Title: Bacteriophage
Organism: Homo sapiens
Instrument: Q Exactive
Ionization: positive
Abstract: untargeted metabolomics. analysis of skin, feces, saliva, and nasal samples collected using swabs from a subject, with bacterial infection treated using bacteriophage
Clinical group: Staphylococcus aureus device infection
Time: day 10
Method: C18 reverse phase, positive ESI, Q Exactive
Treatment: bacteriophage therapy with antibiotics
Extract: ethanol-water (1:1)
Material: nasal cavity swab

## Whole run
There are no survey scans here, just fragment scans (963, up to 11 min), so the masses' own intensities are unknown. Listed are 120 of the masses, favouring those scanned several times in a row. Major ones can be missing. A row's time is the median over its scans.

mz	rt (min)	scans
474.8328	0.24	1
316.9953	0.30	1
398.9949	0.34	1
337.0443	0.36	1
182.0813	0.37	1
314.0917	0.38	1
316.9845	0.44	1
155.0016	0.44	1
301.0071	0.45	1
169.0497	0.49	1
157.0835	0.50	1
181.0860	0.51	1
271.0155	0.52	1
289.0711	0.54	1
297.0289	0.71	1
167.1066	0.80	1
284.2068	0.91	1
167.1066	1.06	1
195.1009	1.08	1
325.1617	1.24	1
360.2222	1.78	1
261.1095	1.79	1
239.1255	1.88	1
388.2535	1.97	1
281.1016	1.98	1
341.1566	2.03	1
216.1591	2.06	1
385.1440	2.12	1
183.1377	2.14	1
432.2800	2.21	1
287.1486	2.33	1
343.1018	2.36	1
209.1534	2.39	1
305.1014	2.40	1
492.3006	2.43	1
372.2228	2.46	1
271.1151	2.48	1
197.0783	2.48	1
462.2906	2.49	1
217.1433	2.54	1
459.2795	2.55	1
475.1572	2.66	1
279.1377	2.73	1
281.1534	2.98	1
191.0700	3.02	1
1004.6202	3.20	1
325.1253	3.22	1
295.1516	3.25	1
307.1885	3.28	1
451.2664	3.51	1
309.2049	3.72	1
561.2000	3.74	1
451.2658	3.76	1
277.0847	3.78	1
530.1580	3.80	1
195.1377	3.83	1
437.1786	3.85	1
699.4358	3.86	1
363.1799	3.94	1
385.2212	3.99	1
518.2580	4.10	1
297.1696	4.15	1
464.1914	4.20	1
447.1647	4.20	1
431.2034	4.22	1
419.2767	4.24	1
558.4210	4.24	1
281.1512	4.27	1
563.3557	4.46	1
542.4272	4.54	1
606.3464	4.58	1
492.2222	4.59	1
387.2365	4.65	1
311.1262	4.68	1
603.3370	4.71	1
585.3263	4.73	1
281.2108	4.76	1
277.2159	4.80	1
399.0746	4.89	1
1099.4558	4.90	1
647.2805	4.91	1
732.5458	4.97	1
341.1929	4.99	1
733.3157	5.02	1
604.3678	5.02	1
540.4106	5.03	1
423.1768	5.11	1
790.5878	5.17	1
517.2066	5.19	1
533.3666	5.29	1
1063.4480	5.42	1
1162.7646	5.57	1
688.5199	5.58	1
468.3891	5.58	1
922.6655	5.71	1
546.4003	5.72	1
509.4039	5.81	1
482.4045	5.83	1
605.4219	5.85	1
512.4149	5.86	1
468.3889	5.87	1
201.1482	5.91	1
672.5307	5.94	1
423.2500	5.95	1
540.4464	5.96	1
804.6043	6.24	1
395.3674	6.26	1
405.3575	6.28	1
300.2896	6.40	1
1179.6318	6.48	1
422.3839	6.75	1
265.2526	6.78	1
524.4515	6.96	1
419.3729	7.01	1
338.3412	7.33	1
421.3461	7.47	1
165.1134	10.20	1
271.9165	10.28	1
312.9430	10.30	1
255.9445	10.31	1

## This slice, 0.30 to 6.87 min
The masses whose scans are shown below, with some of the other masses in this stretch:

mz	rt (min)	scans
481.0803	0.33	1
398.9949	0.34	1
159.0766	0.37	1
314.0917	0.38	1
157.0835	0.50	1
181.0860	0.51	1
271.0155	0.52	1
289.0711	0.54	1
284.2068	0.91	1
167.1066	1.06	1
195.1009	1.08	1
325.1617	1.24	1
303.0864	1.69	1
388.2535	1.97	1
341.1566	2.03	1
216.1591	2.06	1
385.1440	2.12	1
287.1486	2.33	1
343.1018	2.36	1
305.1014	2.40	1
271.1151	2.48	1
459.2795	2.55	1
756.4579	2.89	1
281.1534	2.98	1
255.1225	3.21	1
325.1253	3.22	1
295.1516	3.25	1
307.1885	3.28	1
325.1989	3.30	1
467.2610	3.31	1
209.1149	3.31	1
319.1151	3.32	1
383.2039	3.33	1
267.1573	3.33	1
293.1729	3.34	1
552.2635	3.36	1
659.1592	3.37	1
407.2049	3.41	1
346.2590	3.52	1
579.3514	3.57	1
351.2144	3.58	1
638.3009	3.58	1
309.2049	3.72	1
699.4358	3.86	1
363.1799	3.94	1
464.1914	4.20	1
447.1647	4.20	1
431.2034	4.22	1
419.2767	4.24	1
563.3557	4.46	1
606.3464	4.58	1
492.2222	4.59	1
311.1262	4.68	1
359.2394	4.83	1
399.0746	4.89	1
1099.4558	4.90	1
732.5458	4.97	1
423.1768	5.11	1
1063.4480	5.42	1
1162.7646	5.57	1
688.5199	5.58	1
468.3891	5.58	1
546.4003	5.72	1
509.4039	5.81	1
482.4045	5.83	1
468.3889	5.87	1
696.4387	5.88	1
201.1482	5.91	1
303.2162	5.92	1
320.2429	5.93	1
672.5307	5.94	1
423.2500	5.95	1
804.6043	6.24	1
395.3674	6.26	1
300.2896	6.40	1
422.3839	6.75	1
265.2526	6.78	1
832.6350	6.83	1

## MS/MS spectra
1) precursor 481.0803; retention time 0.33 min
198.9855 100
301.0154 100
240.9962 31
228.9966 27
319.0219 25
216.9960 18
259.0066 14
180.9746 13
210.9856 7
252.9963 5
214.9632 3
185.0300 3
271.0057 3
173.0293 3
No confident match or formula.

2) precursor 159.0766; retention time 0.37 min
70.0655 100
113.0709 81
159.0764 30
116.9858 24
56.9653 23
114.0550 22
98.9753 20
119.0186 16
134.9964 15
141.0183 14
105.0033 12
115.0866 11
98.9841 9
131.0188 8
C6H11N2O3+; most likely C6H10N2O3 as [M+H]+. No structure assigned. Likely class: Carboxylic acids and derivatives.
Annotated peaks:
  159.0764: C6H11N2O3+ (precursor)
  115.0866: C5H11N2O+
  114.0550: C5H8NO2+
  113.0709: C5H9N2O+
  70.0655: C4H8N+

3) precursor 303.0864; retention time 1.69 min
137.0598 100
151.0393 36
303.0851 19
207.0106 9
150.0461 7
C16H15O6+; most likely C16H14O6 as [M+H]+. No structure assigned.
Structure candidates for C16H14O6 [M+H]+, most likely first:
  ferreirin, COc1ccc(C2COc3cc(O)cc(O)c3C2=O)c(O)c1, p=0.21
  Isoferreirin, COc1cc(O)ccc1C1COc2cc(O)cc(O)c2C1=O, p=0.03
  something else, p=0.76
Annotated peaks:
  303.0851: C16H15O6+ (precursor)
  151.0393: C8H7O3+
  137.0598: C8H9O2+

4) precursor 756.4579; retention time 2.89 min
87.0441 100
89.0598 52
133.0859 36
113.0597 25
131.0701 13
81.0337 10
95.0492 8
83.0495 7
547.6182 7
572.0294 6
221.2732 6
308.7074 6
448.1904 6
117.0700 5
By mass alone: 133.0859 C6H13O3+, 131.0701 C6H11O3+, 117.0700 C9H9+, 113.0597 C6H9O2+, 95.0492 C6H7O+, 89.0598 C4H9O2+, 87.0441 C4H7O2+, 83.0495 C5H7O+, 81.0337 C5H5O+. Possible markers: 133.0859 (polyethylene glycol unit), 89.0598 (polyethylene glycol unit).

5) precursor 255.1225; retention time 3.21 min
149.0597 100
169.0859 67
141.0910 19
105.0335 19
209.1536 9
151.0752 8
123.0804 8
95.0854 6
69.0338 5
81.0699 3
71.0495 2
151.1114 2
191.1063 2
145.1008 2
C13H19O5+; most likely C13H18O5 as [M+H]+. No structure assigned.
Annotated peaks:
  169.0859: C9H13O3+
  151.0752: C9H11O2+
  149.0597: C9H9O2+
  141.0910: C8H13O2+
  123.0804: C8H11O+
  105.0335: C7H5O+
  95.0854: C7H11+
  69.0338: C4H5O+

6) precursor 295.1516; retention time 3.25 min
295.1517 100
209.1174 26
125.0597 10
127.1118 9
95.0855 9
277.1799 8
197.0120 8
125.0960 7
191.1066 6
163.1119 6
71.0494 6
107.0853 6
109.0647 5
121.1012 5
Ion formula probably C14H24NaO5+. The call may need more than this one scan.
Annotated peaks:
  295.1517: C14H24NaO5+ (precursor)
  209.1174: C12H17O3+
  191.1066: C12H15O2+
  163.1119: C11H15O+
  127.1118: C8H15O+
  125.0960: C8H13O+
  125.0597: C7H9O2+
  121.1012: C9H13+
  109.0647: C7H9O+
  107.0853: C8H11+
  95.0855: C7H11+
  71.0494: C4H7O+

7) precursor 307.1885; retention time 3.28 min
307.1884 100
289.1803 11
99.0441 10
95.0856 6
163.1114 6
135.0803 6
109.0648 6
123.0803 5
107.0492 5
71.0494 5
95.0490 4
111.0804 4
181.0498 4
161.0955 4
By mass alone: 163.1114 C11H15O+, 135.0803 C9H11O+, 123.0803 C8H11O+, 111.0804 C7H11O+, 109.0648 C7H9O+, 107.0492 C7H7O+, 99.0441 C5H7O2+, 95.0856 C7H11+, 95.0490 C6H7O+, 71.0494 C4H7O+.

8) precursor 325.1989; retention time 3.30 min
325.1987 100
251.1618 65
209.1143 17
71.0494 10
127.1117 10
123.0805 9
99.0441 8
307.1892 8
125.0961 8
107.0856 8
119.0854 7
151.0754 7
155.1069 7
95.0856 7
Losses from the precursor: H2O to 307.1892. By mass alone: 155.1069 C9H15O2+, 127.1117 C8H15O+, 125.0961 C8H13O+, 123.0805 C8H11O+, 119.0854 C9H11+, 107.0856 C8H11+, 99.0441 C5H7O2+, 95.0856 C7H11+, 71.0494 C4H7O+.

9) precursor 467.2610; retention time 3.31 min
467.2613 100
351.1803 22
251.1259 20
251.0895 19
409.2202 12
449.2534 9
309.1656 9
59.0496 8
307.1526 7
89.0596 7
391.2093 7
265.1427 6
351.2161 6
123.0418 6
C23H40NaO8+; most likely C23H40O8 as [M+Na]+. No structure assigned.
Annotated peaks:
  467.2613: C23H40NaO8+ (precursor)
  409.2202: C20H34NaO7+
  391.2093: C20H32NaO6+
  351.2161: C20H31O5+
  265.1427: C15H21O4+
  251.1259: C12H20NaO4+
  251.0895: C11H16NaO5+
  123.0418: C5H8NaO2+
  89.0596: C4H9O2+
  59.0496: C3H7O+

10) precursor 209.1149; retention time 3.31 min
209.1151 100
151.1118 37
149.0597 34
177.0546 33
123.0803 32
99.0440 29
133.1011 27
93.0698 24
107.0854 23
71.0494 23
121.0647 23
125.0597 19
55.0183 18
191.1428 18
Ion formula probably C10H18NaO3+. The call may need more than this one scan.
Annotated peaks:
  209.1151: C10H18NaO3+ (precursor)
  151.1118: C10H15O+
  133.1011: C10H13+
  125.0597: C7H9O2+
  123.0803: C8H11O+
  121.0647: C8H9O+
  107.0854: C8H11+
  99.0440: C5H7O2+
  93.0698: C7H9+
  71.0494: C4H7O+
  55.0183: C3H3O+

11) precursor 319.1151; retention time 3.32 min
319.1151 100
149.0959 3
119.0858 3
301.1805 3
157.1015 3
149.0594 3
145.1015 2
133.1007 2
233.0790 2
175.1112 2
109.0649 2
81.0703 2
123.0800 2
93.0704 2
Ion formula probably C15H20NaO6+.
Structure candidates for C15H20O6 [M+Na]+, most likely first:
  Deoxynivalenol, CC1=CC2OC3C(O)CC(C)(C34CO4)C2(CO)C(O)C1=O, p=0.13
  CC1=CC2OC3C(O)C(O)C(C)(C34CO4)C2(C(=O)O)CC1, p=0.06
  CC(C=CC1(O)C2(C)CC(O)CC1(C)C(=O)O2)=CC(=O)O, p=0.03
  something else, p=0.78
Annotated peaks:
  319.1151: C15H20NaO6+ (precursor)
  233.0790: C11H14NaO4+
  175.1112: C12H15O+
  157.1015: C12H13+
  149.0959: C10H13O+
  149.0594: C9H9O2+
  145.1015: C11H13+
  133.1007: C10H13+
  123.0800: C8H11O+
  119.0858: C9H11+
  109.0649: C7H9O+
  93.0704: C7H9+
  81.0703: C6H9+

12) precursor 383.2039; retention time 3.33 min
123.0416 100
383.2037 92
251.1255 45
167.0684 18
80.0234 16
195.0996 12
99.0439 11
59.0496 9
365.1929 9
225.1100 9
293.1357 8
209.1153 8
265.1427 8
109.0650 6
Ion formula probably C18H32NaO7+.
Annotated peaks:
  383.2037: C18H32NaO7+ (precursor)
  365.1929: C18H30NaO6+
  293.1357: C14H22NaO5+
  265.1427: C15H21O4+
  251.1255: C12H20NaO4+
  225.1100: C10H18NaO4+
  209.1153: C10H18NaO3+
  195.0996: C9H16NaO3+
  167.0684: C7H12NaO3+
  123.0416: C5H8NaO2+
  109.0650: C7H9O+
  99.0439: C5H7O2+
  59.0496: C3H7O+

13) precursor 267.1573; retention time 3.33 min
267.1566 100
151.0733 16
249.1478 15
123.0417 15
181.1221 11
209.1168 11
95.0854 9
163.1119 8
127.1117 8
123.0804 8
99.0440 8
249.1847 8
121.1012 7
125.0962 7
Ion formula probably C13H24NaO4+. The call may need more than this one scan.
Structure candidates for C13H24O4 [M+Na]+, most likely first:
  Brassylic acid, O=C(O)CCCCCCCCCCCC(=O)O, p=0.16
  something else, p=0.84
Annotated peaks:
  267.1566: C13H24NaO4+ (precursor)
  181.1221: C11H17O2+
  163.1119: C11H15O+
  151.0733: C7H12NaO2+
  127.1117: C8H15O+
  125.0962: C8H13O+
  123.0804: C8H11O+
  123.0417: C5H8NaO2+
  121.1012: C9H13+
  99.0440: C5H7O2+
  95.0854: C7H11+

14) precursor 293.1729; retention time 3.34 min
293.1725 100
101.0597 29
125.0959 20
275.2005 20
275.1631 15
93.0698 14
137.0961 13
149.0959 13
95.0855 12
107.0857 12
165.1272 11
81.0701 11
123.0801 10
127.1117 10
Losses from the precursor: H2O to 275.1631. By mass alone: 165.1272 C11H17O+, 149.0959 C10H13O+, 137.0961 C9H13O+, 127.1117 C8H15O+, 125.0959 C8H13O+, 123.0801 C8H11O+, 107.0857 C8H11+, 101.0597 C5H9O2+, 95.0855 C7H11+, 93.0698 C7H9+, 81.0701 C6H9+.

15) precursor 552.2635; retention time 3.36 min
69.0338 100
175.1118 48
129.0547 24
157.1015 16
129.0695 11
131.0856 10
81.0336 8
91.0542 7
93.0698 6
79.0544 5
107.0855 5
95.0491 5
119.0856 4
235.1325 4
By mass alone: 157.1015 C12H13+, 131.0856 C10H11+, 129.0695 C10H9+, 129.0547 C6H9O3+, 93.0698 C7H9+, 91.0542 C7H7+, 81.0336 C5H5O+, 79.0544 C6H7+, 69.0338 C4H5O+. Tentative formulas, best first: C24H42NO13+, score 0.38.

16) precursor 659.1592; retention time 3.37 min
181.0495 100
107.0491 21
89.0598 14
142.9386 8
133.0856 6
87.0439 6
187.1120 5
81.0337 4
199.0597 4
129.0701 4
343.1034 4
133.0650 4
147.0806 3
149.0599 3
Tentative formulas, best first: C31H31O16+, score 0.65. The first would be C31H30O16 as [M+H]+. Under C31H31O16+: fragment formulas: 187.1120 C13H15O+, 181.0495 C9H9O4+, 133.0856 C6H13O3+, 107.0491 C7H7O+, 89.0598 C4H9O2+, 87.0439 C4H7O2+, 81.0337 C5H5O+.

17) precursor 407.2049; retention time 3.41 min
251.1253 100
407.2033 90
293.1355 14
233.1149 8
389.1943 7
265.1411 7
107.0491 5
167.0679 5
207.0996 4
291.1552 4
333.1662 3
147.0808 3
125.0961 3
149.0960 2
Ion formula probably C20H32NaO7+.
Annotated peaks:
  407.2033: C20H32NaO7+ (precursor)
  389.1943: C20H30NaO6+
  293.1355: C14H22NaO5+
  265.1411: C13H22NaO4+
  251.1253: C12H20NaO4+
  233.1149: C12H18NaO3+
  207.0996: C10H16NaO3+
  167.0679: C7H12NaO3+
  107.0491: C7H7O+

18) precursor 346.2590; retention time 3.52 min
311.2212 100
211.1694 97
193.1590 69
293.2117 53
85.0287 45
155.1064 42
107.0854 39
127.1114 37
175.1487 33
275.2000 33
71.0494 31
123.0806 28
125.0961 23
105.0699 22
C18H36NO5+; most likely C18H32O5 as [M+NH4]+. No structure assigned.
Annotated peaks:
  311.2212: C18H31O4+
  293.2117: C18H29O3+
  275.2000: C18H27O2+
  211.1694: C13H23O2+
  175.1487: C13H19+
  155.1064: C9H15O2+
  127.1114: C8H15O+
  125.0961: C8H13O+
  123.0806: C8H11O+
  107.0854: C8H11+
  105.0699: C8H9+
  85.0287: C4H5O2+
  71.0494: C4H7O+

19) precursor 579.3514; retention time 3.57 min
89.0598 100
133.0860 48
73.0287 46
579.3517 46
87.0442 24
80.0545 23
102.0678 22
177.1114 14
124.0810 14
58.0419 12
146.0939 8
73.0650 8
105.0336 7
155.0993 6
By mass alone: 133.0860 C6H13O3+, 89.0598 C4H9O2+, 87.0442 C4H7O2+, 73.0650 C4H9O+, 73.0287 C3H5O2+. Possible markers: 133.0860 (polyethylene glycol unit), 89.0598 (polyethylene glycol unit).

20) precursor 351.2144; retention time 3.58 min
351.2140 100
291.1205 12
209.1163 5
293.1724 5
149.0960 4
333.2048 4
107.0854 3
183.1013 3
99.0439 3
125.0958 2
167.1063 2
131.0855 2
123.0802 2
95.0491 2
Appears at about the same time as scan 18, and the two masses fit one molecule, C18H32O5, as [M+NH4]+ there and [M+Na]+ here. So this ion is probably C18H32NaO5+.
Annotated peaks:
  351.2140: C18H32NaO5+ (precursor)
  293.1724: C15H26NaO4+
  209.1163: C12H17O3+
  183.1013: C10H15O3+
  167.1063: C10H15O2+
  149.0960: C10H13O+
  131.0855: C10H11+
  125.0958: C8H13O+
  123.0802: C8H11O+
  107.0854: C8H11+
  99.0439: C5H7O2+
  95.0491: C6H7O+

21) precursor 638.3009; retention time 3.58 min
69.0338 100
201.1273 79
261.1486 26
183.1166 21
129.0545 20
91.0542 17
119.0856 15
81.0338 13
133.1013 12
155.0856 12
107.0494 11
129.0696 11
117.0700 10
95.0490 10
Ion formula probably C28H48NO15+.
Annotated peaks:
  261.1486: C16H21O3+
  201.1273: C14H17O+
  183.1166: C14H15+
  155.0856: C12H11+
  133.1013: C10H13+
  129.0696: C10H9+
  129.0545: C6H9O3+
  119.0856: C9H11+
  117.0700: C9H9+
  107.0494: C7H7O+
  95.0490: C6H7O+
  91.0542: C7H7+
  81.0338: C5H5O+
  69.0338: C4H5O+

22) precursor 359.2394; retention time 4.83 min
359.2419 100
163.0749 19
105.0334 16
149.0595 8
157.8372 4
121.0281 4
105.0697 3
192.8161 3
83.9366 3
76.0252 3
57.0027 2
Composition C17H36NaO6+; not identified further. Another ion of the same compound would help confirm this.

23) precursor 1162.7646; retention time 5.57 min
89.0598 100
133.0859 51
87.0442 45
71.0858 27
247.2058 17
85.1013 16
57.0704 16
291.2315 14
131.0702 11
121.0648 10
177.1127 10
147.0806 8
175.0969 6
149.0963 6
By mass alone: 149.0963 C10H13O+, 133.0859 C6H13O3+, 131.0702 C6H11O3+, 121.0648 C8H9O+, 89.0598 C4H9O2+, 87.0442 C4H7O2+, 85.1013 C6H13+, 71.0858 C5H11+. Possible markers: 133.0859 (polyethylene glycol unit), 89.0598 (polyethylene glycol unit).

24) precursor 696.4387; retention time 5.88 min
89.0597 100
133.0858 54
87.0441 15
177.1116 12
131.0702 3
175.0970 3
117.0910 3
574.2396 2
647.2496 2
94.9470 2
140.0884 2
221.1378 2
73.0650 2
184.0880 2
Likely HO-PEG15-OH, OCCOCCOCCOCCOCCOCCOCCOCCOCCOCCOCCOCCOCCOCCOCCO (C30H62O16, [M+NH4]+). Likely class: Organooxygen compounds.
Structure candidates for C30H62O16 [M+NH4]+, most likely first:
  HO-PEG15-OH, OCCOCCOCCOCCOCCOCCOCCOCCOCCOCCOCCOCCOCCOCCOCCO, p=0.89
  something else, p=0.11
Annotated peaks:
  177.1116: C8H17O4+ from *CCOCCOCCOCCO
  133.0858: C6H13O3+ from *CCOCCOCCO
  89.0597: C4H9O2+ from *CCOCCO
  87.0441: C4H7O2+

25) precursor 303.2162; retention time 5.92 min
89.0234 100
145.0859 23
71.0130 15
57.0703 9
[M+H]+ of C16H30O5; best candidate, uncertain: dibutyl 2-butoxybutanedioate, CCCCOC(=O)CC(OCCCC)C(=O)OCCCC.
Structure candidates for C16H30O5 [M+H]+, most likely first:
  dibutyl 2-butoxybutanedioate, CCCCOC(=O)CC(OCCCC)C(=O)OCCCC, p=0.60
  bis(2-methylpropyl) 2-(2-methylpropoxy)butanedioate, CC(C)COC(=O)CC(OCC(C)C)C(=O)OCC(C)C, p=0.09
  something else, p=0.31
Annotated peaks:
  145.0859: C7H13O3+
  89.0234: C3H5O3+
  71.0130: C3H3O2+
  57.0703: C4H9+

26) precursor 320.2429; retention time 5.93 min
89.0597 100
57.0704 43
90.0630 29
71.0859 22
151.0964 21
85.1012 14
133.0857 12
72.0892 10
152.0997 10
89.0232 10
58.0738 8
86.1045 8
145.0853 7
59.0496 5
Elutes with scan 25, and the two masses fit one molecule, C16H30O5, as [M+H]+ there and [M+NH4]+ here. The ion is then C16H34NO5+.
Annotated peaks:
  151.0964: C6H15O4+
  145.0853: C7H13O3+
  133.0857: C6H13O3+
  89.0597: C4H9O2+
  89.0232: C3H5O3+
  85.1012: C6H13+
  71.0859: C5H11+
  59.0496: C3H7O+
  57.0704: C4H9+

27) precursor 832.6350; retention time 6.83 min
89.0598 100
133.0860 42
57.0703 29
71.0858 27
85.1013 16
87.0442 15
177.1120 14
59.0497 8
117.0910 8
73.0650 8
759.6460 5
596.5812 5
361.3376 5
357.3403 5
Tentatively CCCCCCCCCCCCCCCCOCCOCCOCCOCCOCCOCCOCCOCCOCCOCCOCCOCCOCCO or a related isomer (C42H86O14, [M+NH4]+). Likely class: Organooxygen compounds.
Annotated peaks:
  177.1120: C8H17O4+
  133.0860: C6H13O3+
  117.0910: C6H13O2+
  89.0598: C4H9O2+
  87.0442: C4H7O2+
  85.1013: C6H13+
  73.0650: C4H9O+
  71.0858: C5H11+
  59.0497: C3H7O+
  57.0703: C4H9+

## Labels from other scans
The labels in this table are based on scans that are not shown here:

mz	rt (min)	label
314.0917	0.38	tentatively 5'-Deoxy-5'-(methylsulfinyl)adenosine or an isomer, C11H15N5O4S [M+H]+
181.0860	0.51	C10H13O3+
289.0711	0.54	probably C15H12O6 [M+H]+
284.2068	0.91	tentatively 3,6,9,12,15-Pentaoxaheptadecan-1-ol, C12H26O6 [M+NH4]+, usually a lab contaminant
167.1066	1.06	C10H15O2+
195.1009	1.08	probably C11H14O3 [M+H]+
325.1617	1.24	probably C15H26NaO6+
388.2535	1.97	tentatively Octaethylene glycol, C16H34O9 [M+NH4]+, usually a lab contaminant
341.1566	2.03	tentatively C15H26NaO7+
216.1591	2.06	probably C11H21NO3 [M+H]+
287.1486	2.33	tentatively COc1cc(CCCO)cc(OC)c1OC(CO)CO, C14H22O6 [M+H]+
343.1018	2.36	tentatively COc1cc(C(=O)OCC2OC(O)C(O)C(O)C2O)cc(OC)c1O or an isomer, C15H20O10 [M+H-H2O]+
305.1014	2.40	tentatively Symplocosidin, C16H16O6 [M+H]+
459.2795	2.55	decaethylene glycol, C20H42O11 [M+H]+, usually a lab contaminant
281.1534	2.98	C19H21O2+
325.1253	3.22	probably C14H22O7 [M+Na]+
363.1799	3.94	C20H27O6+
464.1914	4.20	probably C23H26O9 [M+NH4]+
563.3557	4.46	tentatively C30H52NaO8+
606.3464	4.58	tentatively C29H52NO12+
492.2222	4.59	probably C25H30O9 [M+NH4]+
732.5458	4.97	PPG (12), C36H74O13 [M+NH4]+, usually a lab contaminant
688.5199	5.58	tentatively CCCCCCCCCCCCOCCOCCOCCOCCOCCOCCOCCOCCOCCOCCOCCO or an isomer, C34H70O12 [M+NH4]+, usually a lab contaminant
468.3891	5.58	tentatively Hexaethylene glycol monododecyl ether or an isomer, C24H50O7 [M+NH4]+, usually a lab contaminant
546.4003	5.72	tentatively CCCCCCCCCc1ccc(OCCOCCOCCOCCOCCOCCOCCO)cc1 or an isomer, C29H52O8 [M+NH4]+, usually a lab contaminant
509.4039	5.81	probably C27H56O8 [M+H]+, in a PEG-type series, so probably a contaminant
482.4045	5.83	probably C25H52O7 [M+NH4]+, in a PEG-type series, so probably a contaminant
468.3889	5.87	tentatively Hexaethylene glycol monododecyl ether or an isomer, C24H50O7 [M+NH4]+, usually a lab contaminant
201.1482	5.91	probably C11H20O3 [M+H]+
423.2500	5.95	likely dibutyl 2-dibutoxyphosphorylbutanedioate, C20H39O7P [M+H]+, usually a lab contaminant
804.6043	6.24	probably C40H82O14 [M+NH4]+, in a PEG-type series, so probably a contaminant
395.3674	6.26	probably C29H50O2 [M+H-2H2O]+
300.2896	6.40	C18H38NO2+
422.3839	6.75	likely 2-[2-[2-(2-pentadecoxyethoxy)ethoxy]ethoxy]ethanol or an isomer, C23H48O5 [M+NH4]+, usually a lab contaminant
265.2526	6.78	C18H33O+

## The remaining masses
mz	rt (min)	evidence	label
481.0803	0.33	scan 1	unlabelled
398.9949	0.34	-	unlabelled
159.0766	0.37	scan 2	probably C6H10N2O3 [M+H]+
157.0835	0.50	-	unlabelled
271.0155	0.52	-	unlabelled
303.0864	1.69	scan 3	probably C16H14O6 [M+H]+
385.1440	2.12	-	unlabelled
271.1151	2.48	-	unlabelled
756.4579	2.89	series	probably an ethoxylated polymer, in a series with steps of C2H4O
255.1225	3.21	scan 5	probably C13H18O5 [M+H]+
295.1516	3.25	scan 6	tentatively C14H24NaO5+
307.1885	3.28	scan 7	unlabelled
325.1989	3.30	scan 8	unlabelled
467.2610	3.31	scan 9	probably C23H40O8 [M+Na]+
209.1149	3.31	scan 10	tentatively C10H18NaO3+
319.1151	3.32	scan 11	tentatively C15H20NaO6+
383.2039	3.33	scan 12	tentatively C18H32NaO7+
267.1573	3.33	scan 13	tentatively C13H24NaO4+
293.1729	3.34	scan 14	unlabelled
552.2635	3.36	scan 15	unlabelled
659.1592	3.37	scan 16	unlabelled
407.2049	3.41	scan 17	tentatively C20H32NaO7+
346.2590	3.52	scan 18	probably C18H32O5 [M+NH4]+
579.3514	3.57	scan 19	unlabelled
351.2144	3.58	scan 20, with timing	probably [M+Na]+ of the molecule that gives 346.2590 (C18H32O5)
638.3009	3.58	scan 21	tentatively C28H48NO15+
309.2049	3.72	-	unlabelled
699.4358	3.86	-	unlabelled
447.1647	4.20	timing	probably [M+H]+ of the molecule that gives 464.1914 (C23H26O9)
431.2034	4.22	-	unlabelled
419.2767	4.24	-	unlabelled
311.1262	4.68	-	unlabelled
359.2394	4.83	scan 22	probably C17H36NaO6+
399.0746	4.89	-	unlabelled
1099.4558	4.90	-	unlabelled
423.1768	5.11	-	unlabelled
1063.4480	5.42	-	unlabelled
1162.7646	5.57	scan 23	unlabelled
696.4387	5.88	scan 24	likely HO-PEG15-OH, C30H62O16 [M+NH4]+, usually a lab contaminant
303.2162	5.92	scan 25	tentatively dibutyl 2-butoxybutanedioate, C16H30O5 [M+H]+, usually a lab contaminant
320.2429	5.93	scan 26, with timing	probably [M+NH4]+ of the molecule that gives 303.2162 (tentatively dibutyl 2-butoxybutanedioate), usually a lab contaminant
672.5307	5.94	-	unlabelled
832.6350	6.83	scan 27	tentatively CCCCCCCCCCCCCCCCOCCOCCOCCOCCOCCOCCOCCOCCOCCOCCOCCOCCOCCO or an isomer, C42H86O14 [M+NH4]+, usually a lab contaminant

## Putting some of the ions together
- At 3.52 min, 2 masses probably come from one molecule, C18H32O5: 346.2590 [M+NH4]+ and 351.2144 [M+Na]+.
- At 4.20 min, 2 masses probably come from one molecule, C23H26O9: 464.1914 [M+NH4]+ and 447.1647 [M+H]+.
- At 5.92 min, 2 masses probably come from one molecule, tentatively dibutyl 2-butoxybutanedioate (C16H30O5), usually a lab contaminant: 303.2162 [M+H]+ and 320.2429 [M+NH4]+.